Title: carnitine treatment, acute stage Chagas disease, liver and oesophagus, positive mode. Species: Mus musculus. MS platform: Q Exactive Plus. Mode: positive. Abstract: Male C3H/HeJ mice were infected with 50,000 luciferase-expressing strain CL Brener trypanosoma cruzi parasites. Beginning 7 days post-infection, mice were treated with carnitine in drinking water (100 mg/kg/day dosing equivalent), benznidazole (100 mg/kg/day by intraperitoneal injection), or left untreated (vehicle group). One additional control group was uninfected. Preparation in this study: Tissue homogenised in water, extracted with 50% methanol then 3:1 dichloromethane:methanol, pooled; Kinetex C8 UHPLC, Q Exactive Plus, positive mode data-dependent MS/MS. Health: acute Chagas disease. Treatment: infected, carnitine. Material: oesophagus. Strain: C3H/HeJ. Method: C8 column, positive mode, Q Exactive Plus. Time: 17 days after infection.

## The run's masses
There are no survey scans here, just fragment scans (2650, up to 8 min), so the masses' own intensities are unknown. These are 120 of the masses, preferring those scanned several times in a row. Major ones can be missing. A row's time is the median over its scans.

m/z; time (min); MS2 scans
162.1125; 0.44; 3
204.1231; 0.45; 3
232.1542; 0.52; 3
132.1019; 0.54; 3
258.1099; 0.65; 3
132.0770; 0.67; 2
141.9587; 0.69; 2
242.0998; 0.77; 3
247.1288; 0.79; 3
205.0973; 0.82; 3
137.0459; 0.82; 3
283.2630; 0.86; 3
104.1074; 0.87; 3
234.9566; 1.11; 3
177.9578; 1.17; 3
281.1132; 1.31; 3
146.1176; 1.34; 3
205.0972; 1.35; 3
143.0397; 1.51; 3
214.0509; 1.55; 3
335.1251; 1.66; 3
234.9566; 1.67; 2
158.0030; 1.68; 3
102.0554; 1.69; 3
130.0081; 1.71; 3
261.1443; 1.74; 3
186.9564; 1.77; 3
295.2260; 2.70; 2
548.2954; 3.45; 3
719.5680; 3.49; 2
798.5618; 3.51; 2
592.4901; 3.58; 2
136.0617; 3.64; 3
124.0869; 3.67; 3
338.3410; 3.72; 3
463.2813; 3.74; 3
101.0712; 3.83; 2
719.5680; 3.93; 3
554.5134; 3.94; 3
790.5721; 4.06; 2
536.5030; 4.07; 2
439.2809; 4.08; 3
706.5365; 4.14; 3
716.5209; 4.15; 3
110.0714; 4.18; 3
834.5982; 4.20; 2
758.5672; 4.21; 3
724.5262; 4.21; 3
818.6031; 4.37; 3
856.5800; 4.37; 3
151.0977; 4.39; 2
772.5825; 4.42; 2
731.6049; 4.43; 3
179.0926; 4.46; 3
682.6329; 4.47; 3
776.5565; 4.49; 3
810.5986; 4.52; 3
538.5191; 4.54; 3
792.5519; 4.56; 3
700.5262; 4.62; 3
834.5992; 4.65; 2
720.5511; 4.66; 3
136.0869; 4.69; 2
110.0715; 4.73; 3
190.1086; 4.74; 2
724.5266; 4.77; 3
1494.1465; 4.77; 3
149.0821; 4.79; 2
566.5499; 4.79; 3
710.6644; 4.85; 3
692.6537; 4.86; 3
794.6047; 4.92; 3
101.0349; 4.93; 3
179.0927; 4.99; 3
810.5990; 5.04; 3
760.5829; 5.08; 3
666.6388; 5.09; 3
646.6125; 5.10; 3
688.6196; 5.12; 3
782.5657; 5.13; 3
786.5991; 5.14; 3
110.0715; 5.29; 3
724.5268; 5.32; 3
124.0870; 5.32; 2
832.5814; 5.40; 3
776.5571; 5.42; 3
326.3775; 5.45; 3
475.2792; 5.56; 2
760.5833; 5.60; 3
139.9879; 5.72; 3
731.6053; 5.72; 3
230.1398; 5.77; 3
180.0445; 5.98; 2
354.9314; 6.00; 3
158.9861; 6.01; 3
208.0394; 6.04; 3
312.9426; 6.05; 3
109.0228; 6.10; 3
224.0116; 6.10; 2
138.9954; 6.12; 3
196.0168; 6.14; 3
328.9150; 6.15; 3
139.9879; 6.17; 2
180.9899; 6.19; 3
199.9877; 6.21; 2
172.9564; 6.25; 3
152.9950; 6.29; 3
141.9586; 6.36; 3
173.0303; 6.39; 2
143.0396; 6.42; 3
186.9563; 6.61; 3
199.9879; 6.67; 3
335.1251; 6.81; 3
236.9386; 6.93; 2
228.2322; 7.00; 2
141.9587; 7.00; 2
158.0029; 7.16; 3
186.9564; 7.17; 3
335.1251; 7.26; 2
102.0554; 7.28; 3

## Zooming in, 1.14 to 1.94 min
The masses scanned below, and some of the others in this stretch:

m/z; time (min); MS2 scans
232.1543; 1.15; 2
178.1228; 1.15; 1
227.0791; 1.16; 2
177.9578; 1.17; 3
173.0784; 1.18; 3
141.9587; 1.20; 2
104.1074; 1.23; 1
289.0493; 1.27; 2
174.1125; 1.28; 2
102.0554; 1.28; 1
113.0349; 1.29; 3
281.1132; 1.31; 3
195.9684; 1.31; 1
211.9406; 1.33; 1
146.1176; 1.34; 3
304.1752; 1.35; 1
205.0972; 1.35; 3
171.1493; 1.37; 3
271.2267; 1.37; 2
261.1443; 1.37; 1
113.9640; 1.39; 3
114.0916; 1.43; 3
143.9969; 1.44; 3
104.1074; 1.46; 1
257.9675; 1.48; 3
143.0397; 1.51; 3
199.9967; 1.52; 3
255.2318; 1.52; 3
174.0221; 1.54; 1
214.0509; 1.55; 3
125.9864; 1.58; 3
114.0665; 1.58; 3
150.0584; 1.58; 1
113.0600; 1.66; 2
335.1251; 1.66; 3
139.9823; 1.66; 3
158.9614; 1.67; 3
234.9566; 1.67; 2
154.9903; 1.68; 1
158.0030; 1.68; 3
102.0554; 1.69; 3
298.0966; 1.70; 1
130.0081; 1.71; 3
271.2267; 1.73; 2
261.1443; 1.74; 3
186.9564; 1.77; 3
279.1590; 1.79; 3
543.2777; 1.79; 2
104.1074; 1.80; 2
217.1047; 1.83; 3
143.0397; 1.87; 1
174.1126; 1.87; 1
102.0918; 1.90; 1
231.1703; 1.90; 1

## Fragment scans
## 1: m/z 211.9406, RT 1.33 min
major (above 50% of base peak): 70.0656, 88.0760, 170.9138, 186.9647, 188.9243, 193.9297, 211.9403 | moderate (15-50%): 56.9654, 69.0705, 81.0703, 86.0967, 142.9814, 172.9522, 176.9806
Losses from the precursor: H2O to 193.9297. No confident formula. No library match.

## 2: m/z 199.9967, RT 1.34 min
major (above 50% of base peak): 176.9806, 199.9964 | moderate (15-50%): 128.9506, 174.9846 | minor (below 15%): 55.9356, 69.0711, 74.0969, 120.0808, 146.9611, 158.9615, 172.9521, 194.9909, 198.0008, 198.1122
Reads as iron adduct ion (FeC2H9N4O2Na+).

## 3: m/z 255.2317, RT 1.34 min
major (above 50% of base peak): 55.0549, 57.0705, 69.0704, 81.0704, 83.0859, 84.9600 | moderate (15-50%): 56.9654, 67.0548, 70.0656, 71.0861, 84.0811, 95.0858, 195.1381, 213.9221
Low-mass fragments fit 95.0858 C7H11+, 83.0859 C6H11+, 81.0704 C6H9+, 71.0861 C5H11+, 69.0704 C5H9+, 67.0548 C5H7+, 57.0705 C4H9+, 55.0549 C4H7+. No confident formula. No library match.

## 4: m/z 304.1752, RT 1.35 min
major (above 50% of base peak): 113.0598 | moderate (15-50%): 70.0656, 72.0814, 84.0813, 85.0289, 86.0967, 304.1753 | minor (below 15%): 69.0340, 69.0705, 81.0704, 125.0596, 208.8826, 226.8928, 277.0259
Tentative composition C14H26NO6+.
Peaks:
69.0340 C4H5O+
69.0705 C5H9+
70.0656 C4H8N+
72.0814 C4H10N+
81.0704 C6H9+
84.0813 C5H10N+
85.0289 C4H5O2+
86.0967 C5H12N+
113.0598 C6H9O2+
125.0596 C7H9O2+
304.1753 precursor

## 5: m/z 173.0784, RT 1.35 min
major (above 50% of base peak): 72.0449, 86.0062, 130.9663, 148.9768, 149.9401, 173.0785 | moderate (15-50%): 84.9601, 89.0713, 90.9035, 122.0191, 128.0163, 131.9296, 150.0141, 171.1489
No confident formula. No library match.

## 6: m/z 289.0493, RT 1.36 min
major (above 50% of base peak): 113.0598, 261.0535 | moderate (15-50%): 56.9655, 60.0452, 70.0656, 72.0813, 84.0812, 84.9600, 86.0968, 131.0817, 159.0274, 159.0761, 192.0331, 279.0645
Low-mass fragments fit 159.0761 C6H11N2O3+, 131.0817 C5H11N2O2+, 86.0968 C5H12N+, 84.0812 C5H10N+, 72.0813 C4H10N+, 70.0656 C4H8N+, 60.0452 C2H6NO+. Often a marker: 86.0968 (leucine or isoleucine immonium), 84.0812 (lysine or pipecolate immonium), 70.0656 (proline immonium); isomers are possible. No confident formula. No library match.

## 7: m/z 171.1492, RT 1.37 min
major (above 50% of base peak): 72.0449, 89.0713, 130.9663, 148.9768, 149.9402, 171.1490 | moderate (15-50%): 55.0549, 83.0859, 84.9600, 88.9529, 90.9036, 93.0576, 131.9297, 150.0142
Tentative composition C9H19N2O+.

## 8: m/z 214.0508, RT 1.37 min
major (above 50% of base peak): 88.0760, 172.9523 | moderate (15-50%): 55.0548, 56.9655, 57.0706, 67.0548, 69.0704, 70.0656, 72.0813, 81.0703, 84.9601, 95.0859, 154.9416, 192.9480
No confident formula. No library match.

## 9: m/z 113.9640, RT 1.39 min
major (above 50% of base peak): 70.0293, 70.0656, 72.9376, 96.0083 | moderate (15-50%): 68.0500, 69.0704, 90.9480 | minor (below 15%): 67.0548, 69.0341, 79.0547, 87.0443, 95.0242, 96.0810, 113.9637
Reads as iron adduct ion (FeC2H4NO+). This scan alone may not settle the call.

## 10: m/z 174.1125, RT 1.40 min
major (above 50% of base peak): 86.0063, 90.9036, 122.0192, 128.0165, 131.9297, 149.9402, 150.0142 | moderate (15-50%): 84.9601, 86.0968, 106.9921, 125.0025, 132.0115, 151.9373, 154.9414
Composition C8H16NO3+; not identified further. This scan alone may not settle the call. Much of the strong signal is not assigned to this ion.

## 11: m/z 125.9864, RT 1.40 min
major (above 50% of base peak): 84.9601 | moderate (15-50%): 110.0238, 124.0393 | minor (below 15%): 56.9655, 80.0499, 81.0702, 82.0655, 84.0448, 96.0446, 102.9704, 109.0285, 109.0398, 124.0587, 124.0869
No confident formula. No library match.

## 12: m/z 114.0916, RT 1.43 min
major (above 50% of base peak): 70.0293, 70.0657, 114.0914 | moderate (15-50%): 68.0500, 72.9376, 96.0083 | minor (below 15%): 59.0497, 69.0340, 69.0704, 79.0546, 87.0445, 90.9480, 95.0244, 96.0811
Ion C6H12NO+, likely [M+H]+ of C6H11NO; structure open.
Peaks:
59.0497 C3H7O+
68.0500 C4H6N+
69.0340 C4H5O+
69.0704 C5H9+
70.0293 C3H4NO+
70.0657 C4H8N+
79.0546 C6H7+
96.0811 C6H10N+
114.0914 precursor
Possible structures (probability):
Aminocaproic acid, NCCCCCC(=O)O as [M+H-H2O]+: 7%
2,4,5-trimethyl-2,5-dihydro-1,3-oxazole, CC1=NC(C)OC1C as [M+H]+: 4%
2-[[(1E)-buta-1,3-dienyl]amino]ethanol, C=CC=CNCCO as [M+H]+: 3%
none of these: 86%

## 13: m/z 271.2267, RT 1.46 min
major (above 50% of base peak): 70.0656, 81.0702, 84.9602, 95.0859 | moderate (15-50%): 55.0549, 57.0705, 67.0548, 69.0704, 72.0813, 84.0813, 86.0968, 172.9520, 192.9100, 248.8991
Low-mass fragments fit 95.0859 C7H11+, 81.0702 C6H9+, 70.0656 C4H8N+, 69.0704 C5H9+, 67.0548 C5H7+, 57.0705 C4H9+, 55.0549 C4H7+. Often a marker: 70.0656 (proline immonium); isomers are possible. No confident formula. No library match.

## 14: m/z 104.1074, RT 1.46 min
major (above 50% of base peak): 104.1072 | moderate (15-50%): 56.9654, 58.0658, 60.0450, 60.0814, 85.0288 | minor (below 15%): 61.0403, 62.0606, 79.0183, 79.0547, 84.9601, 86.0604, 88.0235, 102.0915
Tentative composition C5H14NO+.

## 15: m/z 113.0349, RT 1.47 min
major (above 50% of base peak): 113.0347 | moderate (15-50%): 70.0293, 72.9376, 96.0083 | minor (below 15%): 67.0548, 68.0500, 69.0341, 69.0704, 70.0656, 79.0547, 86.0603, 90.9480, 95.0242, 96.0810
Tentatively Uracil, O=c1cc[nH]c(=O)[nH]1 (C4H4N2O2, [M+H]+).

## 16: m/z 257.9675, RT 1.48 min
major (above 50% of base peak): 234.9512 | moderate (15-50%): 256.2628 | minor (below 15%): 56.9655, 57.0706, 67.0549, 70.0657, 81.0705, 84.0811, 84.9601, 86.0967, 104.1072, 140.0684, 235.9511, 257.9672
Reads as inorganic or metal-containing ion. This scan alone may not settle the call.

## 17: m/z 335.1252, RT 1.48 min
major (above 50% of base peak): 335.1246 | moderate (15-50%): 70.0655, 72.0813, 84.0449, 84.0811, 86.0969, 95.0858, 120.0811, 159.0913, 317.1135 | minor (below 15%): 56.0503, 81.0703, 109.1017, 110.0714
Low-mass fragments fit 159.0913 C10H11N2+, 120.0811 C8H10N+, 110.0714 C5H8N3+, 109.1017 C8H13+, 95.0858 C7H11+, 86.0969 C5H12N+, 84.0811 C5H10N+, 84.0449 C4H6NO+, 81.0703 C6H9+, 72.0813 C4H10N+, 70.0655 C4H8N+, 56.0503 C3H6N+. Often a marker: 159.0913 (tryptophan immonium), 120.0811 (phenylalanine immonium), 110.0714 (histidine immonium); isomers are possible. Ranked ion formulas (unconfirmed): C17H15N6O2+, score 0.34; C16H20ClN4O2+, score 0.09. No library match.

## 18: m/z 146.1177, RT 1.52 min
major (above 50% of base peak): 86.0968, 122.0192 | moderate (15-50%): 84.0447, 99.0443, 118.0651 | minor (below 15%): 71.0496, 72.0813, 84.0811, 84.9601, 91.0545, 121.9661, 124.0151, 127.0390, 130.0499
Composition C7H16NO2+; not identified further.
Peaks:
71.0496 C4H7O+
72.0813 C4H10N+
84.0447 C4H6NO+
84.0811 C5H10N+
86.0968 C5H12N+

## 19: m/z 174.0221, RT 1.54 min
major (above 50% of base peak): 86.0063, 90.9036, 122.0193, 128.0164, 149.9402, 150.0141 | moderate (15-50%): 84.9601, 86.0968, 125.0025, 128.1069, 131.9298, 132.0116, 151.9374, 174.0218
Tentative composition C6H8NO3S+. This scan alone may not settle the call. Much of the strong signal is not assigned to this ion.

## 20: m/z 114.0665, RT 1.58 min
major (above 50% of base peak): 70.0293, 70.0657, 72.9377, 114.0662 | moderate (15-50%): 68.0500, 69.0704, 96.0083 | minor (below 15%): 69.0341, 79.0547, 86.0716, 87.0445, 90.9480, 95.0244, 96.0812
Tentative composition C4H8N3O+.

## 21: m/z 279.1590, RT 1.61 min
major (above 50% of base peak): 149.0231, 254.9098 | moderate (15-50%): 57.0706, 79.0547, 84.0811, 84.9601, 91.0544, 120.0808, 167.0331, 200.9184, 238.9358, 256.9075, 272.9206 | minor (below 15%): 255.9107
Low-mass fragments fit 120.0808 C8H10N+, 91.0544 C7H7+, 84.0811 C5H10N+, 79.0547 C6H7+, 57.0706 C4H9+. Often a marker: 120.0808 (phenylalanine immonium), 91.0544 (benzyl or tropylium), 84.0811 (lysine or pipecolate immonium); isomers are possible. No confident formula. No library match.

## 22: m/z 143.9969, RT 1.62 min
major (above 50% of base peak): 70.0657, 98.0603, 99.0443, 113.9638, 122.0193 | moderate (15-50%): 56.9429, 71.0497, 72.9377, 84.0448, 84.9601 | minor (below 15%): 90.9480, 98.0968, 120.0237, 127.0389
Reads as inorganic or metal-containing ion. This scan alone may not settle the call.

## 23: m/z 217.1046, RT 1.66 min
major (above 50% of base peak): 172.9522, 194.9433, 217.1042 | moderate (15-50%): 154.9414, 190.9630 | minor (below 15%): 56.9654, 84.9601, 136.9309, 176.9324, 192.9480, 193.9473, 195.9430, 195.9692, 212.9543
Tentative composition C8H18NaO5+. The call may need more than this one scan. Much of the strong signal is not assigned to this ion.

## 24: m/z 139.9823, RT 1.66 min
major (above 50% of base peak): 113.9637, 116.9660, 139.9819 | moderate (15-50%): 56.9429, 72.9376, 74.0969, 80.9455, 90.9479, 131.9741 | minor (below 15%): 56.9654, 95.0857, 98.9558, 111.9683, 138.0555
Reads as inorganic or metal-containing ion.

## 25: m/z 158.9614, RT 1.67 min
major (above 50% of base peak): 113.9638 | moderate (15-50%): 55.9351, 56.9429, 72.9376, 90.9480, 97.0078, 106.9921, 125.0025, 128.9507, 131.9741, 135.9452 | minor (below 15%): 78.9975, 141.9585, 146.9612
Reads as salt cluster ion.

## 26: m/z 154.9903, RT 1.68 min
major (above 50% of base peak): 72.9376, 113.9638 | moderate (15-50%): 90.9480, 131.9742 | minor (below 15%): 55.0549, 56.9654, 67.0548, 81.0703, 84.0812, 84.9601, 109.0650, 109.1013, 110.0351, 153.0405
Reads as iron adduct ion (FeC4H7N2O+).

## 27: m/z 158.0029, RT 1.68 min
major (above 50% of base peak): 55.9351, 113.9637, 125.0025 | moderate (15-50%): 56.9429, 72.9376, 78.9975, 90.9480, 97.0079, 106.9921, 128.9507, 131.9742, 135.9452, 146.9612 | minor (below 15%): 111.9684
Reads as inorganic or metal-containing ion.

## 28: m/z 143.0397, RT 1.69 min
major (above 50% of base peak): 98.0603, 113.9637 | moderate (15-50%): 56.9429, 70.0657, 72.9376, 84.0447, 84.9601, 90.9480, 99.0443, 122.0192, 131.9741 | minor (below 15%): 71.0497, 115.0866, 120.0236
Reads as inorganic or metal-containing ion. This scan alone may not settle the call.

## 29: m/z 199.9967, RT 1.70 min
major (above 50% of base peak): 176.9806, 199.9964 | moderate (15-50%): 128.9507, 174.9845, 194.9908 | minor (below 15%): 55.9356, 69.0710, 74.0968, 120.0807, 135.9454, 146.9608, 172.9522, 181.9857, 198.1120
Reads as iron adduct ion (FeC2H9N4O2Na+).

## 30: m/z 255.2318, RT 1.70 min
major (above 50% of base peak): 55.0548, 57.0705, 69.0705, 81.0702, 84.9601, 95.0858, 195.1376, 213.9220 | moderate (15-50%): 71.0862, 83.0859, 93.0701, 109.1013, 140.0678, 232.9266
Low-mass fragments fit 109.1013 C8H13+, 95.0858 C7H11+, 83.0859 C6H11+, 81.0702 C6H9+, 71.0862 C5H11+, 69.0705 C5H9+, 57.0705 C4H9+, 55.0548 C4H7+. No confident formula. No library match.

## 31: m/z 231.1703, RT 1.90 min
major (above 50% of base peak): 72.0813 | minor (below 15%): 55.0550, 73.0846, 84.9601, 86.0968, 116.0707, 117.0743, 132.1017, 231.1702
Putatively ValylIsoleucine (C11H22N2O3, [M+H]+): CCC(C)C(NC(=O)C(N)C(C)C)C(=O)O Regioisomers cannot be ruled out by MS2. Belongs to Carboxylic acids and derivatives.
Peaks:
55.0550 C4H7+
72.0813 C4H10N+
86.0968 C5H12N+
116.0707 C5H10NO2+
132.1017 C6H14NO2+
231.1702 precursor

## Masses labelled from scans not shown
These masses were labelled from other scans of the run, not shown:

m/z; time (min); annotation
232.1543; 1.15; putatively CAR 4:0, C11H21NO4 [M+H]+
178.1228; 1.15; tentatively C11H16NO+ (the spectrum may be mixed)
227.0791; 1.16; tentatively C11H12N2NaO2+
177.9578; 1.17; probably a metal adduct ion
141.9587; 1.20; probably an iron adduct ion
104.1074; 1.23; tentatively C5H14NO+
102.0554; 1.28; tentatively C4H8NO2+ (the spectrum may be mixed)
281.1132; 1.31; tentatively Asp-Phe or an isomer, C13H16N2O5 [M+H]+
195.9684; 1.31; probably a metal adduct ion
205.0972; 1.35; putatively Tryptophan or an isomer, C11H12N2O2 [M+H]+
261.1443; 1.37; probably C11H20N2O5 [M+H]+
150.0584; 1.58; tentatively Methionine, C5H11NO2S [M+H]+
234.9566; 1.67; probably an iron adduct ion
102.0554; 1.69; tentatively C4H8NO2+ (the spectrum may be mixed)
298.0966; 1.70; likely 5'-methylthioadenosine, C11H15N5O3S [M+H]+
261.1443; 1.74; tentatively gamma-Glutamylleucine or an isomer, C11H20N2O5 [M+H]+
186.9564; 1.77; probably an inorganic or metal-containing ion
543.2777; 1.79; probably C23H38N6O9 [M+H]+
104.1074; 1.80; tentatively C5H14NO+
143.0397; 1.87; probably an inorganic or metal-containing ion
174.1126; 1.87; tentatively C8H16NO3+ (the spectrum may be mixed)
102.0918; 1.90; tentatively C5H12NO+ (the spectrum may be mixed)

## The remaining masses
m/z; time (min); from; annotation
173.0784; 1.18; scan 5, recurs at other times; not assigned (perhaps background, or a peak's tail)
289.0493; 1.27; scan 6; not assigned
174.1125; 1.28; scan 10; probably C8H16NO3+ (the spectrum may be mixed)
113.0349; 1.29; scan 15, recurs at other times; tentatively Uracil, C4H4N2O2 [M+H]+ (perhaps background, or a peak's tail)
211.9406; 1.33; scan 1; not assigned
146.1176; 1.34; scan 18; C7H16NO2+
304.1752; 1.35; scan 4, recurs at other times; tentatively C14H26NO6+ (perhaps background, or a peak's tail)
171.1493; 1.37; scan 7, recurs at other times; tentatively C9H19N2O+ (perhaps background, or a peak's tail)
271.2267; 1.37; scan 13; not assigned
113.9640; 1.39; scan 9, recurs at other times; probably an iron adduct ion (perhaps background, or a peak's tail)
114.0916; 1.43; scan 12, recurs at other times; probably C6H11NO [M+H]+ (perhaps background, or a peak's tail)
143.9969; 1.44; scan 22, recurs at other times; probably an inorganic or metal-containing ion (perhaps background, or a peak's tail)
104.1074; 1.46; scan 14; tentatively C5H14NO+
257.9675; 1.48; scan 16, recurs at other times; probably an inorganic or metal-containing ion (perhaps background, or a peak's tail)
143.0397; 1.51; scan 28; probably an inorganic or metal-containing ion
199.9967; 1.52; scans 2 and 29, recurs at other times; probably an iron adduct ion (perhaps background, or a peak's tail)
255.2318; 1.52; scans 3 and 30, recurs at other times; not assigned (perhaps background, or a peak's tail)
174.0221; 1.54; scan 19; tentatively C6H8NO3S+ (the spectrum may be mixed)
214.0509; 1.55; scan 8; not assigned
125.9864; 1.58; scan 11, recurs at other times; not assigned (perhaps background, or a peak's tail)
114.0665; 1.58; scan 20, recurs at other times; tentatively C4H8N3O+ (perhaps background, or a peak's tail)
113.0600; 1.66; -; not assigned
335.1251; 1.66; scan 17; not assigned
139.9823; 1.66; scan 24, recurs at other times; probably an inorganic or metal-containing ion (perhaps background, or a peak's tail)
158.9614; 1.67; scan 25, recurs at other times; probably a salt cluster ion (perhaps background, or a peak's tail)
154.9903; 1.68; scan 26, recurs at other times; probably an iron adduct ion (perhaps background, or a peak's tail)
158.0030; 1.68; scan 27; probably an inorganic or metal-containing ion
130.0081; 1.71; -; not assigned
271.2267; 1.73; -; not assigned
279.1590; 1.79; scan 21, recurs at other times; not assigned (perhaps background, or a peak's tail)
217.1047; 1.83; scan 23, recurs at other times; tentatively C8H18NaO5+ (the spectrum may be mixed) (perhaps background, or a peak's tail)
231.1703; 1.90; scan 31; putatively ValylIsoleucine or an isomer, C11H22N2O3 [M+H]+